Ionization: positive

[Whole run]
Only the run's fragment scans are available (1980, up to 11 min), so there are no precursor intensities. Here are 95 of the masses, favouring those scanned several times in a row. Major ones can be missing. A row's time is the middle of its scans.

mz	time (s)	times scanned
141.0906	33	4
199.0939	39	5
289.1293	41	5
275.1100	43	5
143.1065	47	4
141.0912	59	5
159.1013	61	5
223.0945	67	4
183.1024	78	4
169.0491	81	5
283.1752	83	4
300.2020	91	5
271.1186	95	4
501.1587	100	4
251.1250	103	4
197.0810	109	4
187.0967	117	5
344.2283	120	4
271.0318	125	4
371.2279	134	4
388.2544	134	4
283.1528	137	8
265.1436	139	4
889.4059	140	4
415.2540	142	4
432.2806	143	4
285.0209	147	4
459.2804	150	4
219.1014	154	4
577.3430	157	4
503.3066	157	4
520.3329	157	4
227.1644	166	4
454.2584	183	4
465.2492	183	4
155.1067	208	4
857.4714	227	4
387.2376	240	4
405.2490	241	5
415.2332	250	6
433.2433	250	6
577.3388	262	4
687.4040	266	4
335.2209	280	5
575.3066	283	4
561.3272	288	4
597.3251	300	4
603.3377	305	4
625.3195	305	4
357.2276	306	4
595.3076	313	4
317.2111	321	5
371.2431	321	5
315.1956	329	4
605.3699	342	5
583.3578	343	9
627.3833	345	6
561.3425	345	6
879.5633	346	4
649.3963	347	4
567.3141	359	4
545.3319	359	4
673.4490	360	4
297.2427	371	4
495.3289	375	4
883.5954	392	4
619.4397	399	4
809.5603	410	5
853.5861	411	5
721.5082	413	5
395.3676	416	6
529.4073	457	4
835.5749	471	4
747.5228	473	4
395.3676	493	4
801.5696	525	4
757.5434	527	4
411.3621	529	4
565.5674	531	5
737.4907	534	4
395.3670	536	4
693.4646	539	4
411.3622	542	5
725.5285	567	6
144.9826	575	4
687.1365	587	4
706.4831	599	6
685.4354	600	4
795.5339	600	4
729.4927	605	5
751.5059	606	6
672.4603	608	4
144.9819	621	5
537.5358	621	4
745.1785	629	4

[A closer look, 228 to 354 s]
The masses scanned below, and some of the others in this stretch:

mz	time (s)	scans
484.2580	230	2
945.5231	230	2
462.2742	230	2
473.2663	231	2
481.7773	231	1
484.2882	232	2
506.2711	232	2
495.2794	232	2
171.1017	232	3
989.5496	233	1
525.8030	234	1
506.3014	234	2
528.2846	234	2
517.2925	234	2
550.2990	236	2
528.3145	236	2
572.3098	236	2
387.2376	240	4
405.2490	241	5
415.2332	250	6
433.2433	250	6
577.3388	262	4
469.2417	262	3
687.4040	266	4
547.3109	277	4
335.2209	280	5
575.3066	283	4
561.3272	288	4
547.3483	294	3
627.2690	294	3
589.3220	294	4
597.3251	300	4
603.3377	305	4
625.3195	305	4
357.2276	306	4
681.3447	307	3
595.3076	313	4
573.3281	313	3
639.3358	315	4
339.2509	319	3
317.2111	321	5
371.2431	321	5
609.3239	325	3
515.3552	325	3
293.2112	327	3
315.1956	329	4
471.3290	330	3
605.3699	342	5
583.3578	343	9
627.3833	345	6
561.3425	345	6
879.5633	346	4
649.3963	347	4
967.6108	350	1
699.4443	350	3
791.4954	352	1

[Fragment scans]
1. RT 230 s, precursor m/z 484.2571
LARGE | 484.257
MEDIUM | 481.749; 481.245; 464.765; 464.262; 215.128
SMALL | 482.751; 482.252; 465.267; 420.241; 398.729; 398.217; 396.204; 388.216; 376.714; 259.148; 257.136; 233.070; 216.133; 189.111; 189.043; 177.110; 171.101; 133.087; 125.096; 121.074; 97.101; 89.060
By mass alone: 97.101 C7H13+, 89.060 C4H9O2+. Commonly read as 89.060 (polyethylene glycol unit), though other structures fit. No formula scored well. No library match.

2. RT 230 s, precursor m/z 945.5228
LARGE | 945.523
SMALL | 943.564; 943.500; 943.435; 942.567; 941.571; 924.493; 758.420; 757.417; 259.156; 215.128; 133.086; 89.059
By mass alone: 133.086 C6H13O3+, 89.059 C4H9O2+. Commonly read as 133.086 (polyethylene glycol unit), 89.059 (polyethylene glycol unit), though other structures fit. No formula scored well. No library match.

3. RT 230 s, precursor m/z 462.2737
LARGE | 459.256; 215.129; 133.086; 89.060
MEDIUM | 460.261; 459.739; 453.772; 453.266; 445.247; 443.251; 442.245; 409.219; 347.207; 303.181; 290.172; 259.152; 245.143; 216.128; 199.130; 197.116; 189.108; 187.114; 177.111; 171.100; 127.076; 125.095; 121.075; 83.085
By mass alone: 133.086 C6H13O3+, 89.060 C4H9O2+, 83.085 C6H11+. Commonly read as 133.086 (polyethylene glycol unit), 89.060 (polyethylene glycol unit), though other structures fit. No formula scored well. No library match.

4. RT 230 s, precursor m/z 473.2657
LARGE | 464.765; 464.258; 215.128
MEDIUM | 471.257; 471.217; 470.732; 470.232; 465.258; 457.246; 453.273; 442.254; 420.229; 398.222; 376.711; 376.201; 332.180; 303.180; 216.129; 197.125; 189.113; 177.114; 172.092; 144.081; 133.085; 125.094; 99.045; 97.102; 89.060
By mass alone: 144.081 C10H10N+, 99.045 C5H7O2+, 97.102 C7H13+, 89.060 C4H9O2+. No formula scored well. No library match.

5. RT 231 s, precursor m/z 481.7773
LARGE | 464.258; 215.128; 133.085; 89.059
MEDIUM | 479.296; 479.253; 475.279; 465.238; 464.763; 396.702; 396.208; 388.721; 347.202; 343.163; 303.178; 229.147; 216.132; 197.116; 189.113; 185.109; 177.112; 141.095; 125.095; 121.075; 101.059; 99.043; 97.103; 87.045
By mass alone: 89.059 C4H9O2+. Commonly read as 89.059 (polyethylene glycol unit), though other structures fit. No formula scored well. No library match.

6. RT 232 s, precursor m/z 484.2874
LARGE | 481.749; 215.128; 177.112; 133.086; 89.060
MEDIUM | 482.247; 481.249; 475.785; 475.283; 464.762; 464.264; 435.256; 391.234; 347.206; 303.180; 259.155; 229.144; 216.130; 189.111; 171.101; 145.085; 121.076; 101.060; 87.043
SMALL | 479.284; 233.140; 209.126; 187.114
By mass alone: 133.086 C6H13O3+, 121.076 C7H9N2+, 101.060 C5H9O2+, 89.060 C4H9O2+, 87.043 C4H7O2+. Commonly read as 133.086 (polyethylene glycol unit), 89.060 (polyethylene glycol unit), though other structures fit. No formula scored well. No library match.

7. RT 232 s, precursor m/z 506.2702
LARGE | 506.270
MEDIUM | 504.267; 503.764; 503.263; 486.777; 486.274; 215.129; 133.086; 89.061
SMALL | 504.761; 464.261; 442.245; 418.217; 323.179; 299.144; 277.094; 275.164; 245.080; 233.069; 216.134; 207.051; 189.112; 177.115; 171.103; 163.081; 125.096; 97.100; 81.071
Precursor loses C2H2O to 464.261. By mass alone: 133.086 C6H13O3+, 125.096 C8H13O+. Commonly read as 133.086 (polyethylene glycol unit), though other structures fit. No formula scored well. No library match.

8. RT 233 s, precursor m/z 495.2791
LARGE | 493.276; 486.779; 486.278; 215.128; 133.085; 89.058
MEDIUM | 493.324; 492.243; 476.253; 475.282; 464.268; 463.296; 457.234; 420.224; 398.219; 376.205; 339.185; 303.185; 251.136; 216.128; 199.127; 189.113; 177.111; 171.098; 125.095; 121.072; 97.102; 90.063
Ion formula probably C23H43O11+. A better scan would help confirm this.

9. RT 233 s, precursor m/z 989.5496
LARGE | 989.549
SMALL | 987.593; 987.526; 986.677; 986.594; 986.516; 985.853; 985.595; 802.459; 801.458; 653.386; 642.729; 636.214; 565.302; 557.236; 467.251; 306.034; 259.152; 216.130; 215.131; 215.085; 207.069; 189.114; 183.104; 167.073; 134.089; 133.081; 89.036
Ion formula probably C46H85O22+. This ion alone may not settle the call.

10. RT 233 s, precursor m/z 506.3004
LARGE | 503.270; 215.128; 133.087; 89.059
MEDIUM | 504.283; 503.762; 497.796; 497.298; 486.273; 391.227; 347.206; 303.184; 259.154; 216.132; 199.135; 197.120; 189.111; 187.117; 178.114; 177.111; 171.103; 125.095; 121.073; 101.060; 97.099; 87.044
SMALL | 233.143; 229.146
By mass alone: 101.060 C5H9O2+, 89.059 C4H9O2+, 87.044 C4H7O2+. Commonly read as 89.059 (polyethylene glycol unit), though other structures fit. No formula scored well. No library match.

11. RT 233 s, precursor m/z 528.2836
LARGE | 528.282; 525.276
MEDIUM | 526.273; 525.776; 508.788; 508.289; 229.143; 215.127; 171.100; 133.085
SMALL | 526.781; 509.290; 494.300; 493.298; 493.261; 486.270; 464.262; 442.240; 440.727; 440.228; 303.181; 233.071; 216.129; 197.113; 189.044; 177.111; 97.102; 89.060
By mass alone: 97.102 C7H13+, 89.060 C4H9O2+. No formula scored well. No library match.

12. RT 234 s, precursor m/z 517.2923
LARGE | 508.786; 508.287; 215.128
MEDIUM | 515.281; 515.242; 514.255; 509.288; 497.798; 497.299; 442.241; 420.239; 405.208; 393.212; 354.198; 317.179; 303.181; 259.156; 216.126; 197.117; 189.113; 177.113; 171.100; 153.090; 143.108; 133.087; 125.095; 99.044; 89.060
By mass alone: 133.087 C6H13O3+, 89.060 C4H9O2+. Commonly read as 133.087 (polyethylene glycol unit), 89.060 (polyethylene glycol unit), though other structures fit. No formula scored well. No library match.

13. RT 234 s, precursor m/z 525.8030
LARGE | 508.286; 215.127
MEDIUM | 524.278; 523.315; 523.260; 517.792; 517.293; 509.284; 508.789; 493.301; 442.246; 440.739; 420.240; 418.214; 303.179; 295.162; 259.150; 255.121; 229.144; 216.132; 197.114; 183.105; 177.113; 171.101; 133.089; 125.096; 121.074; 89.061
By mass alone: 125.096 C8H13O+. No formula scored well. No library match.

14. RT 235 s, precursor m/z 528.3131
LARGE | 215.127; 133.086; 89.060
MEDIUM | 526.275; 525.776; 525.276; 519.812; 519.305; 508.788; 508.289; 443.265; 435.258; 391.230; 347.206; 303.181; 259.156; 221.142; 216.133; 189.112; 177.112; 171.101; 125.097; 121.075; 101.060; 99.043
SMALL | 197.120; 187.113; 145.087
By mass alone: 133.086 C6H13O3+, 125.097 C8H13O+, 101.060 C5H9O2+, 89.060 C4H9O2+. Commonly read as 133.086 (polyethylene glycol unit), 89.060 (polyethylene glycol unit), though other structures fit. No formula scored well. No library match.

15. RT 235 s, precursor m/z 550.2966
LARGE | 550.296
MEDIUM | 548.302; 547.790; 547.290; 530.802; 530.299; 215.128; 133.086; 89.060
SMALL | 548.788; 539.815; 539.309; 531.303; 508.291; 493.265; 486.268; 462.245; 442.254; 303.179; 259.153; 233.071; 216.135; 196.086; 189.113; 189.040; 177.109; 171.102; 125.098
By mass alone: 171.102 C9H15O3+, 133.086 C6H13O3+, 89.060 C4H9O2+. Commonly read as 133.086 (polyethylene glycol unit), 89.060 (polyethylene glycol unit), though other structures fit. No formula scored well. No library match.

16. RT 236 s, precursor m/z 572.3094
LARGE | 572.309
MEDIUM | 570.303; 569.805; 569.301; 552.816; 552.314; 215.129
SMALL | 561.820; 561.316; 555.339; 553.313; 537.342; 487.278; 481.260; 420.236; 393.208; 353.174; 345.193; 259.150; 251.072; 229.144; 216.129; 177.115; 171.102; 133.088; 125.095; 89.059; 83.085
By mass alone: 171.102 C9H15O3+, 83.085 C6H11+. No formula scored well. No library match.

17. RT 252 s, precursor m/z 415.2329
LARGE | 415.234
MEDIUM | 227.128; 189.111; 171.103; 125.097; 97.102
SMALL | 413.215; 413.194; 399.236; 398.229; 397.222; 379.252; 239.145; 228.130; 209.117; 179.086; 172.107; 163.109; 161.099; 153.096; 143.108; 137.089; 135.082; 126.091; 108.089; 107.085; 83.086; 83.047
The ion is C21H35O8+. Confidence 0.96.

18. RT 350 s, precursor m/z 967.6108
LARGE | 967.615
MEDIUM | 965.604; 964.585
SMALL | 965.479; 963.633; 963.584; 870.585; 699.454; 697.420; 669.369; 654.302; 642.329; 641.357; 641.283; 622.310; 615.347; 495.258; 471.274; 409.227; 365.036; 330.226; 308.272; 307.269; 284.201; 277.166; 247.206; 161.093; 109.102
By mass alone: 109.102 C8H13+. No formula scored well. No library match.

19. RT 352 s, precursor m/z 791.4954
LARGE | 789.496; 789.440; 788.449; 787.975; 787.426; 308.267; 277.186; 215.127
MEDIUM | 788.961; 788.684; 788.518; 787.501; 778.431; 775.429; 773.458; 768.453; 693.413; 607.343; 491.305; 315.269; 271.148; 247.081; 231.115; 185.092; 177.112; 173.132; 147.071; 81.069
By mass alone: 173.132 C13H17+, 81.069 C6H9+. No formula scored well. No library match.

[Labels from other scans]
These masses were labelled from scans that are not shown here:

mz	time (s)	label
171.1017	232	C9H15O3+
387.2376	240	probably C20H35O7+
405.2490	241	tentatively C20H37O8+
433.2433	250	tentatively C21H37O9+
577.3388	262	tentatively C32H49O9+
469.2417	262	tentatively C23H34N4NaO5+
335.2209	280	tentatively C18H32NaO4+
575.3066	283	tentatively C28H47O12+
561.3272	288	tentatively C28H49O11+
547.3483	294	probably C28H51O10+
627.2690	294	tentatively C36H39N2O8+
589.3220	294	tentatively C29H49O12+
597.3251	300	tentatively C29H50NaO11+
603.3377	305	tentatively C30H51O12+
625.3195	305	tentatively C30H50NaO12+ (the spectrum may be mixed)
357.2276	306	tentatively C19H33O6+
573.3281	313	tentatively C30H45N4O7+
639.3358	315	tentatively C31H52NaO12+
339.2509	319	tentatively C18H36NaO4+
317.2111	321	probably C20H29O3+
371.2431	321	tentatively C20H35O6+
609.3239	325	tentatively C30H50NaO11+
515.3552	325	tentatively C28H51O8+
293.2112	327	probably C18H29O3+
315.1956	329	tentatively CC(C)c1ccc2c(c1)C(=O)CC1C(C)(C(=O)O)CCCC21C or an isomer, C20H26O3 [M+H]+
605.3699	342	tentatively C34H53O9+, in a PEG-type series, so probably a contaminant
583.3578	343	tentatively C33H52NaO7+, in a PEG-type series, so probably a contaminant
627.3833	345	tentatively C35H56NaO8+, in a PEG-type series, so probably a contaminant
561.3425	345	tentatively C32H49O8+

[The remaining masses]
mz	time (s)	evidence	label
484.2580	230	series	likely an ethoxylated polymer, one of a series with steps of C2H4O
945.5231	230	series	likely an ethoxylated polymer, one of a series with steps of C2H4O
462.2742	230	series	likely an ethoxylated polymer, one of a series with steps of C2H4O
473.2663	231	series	likely an ethoxylated polymer, one of a series with steps of C2H4O
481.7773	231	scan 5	unknown
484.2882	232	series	likely an ethoxylated polymer, one of a series with steps of C2H4O
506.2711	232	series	likely an ethoxylated polymer, one of a series with steps of C2H4O
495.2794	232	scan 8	tentatively C23H43O11+, in a PEG-type series, so probably a contaminant
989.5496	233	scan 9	tentatively C46H85O22+, in a PEG-type series, so probably a contaminant
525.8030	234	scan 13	unknown
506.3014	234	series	likely an ethoxylated polymer, one of a series with steps of C2H4O
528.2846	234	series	likely an ethoxylated polymer, one of a series with steps of C2H4O
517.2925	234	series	likely an ethoxylated polymer, one of a series with steps of C2H4O
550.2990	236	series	likely an ethoxylated polymer, one of a series with steps of C2H4O
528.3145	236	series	likely an ethoxylated polymer, one of a series with steps of C2H4O
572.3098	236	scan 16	unknown
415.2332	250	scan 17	C21H35O8+
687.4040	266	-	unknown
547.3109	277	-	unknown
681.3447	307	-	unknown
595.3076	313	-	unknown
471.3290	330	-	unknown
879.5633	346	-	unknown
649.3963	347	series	likely an ethoxylated polymer, one of a series with steps of C2H4O
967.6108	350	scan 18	unknown
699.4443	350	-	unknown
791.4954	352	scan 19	unknown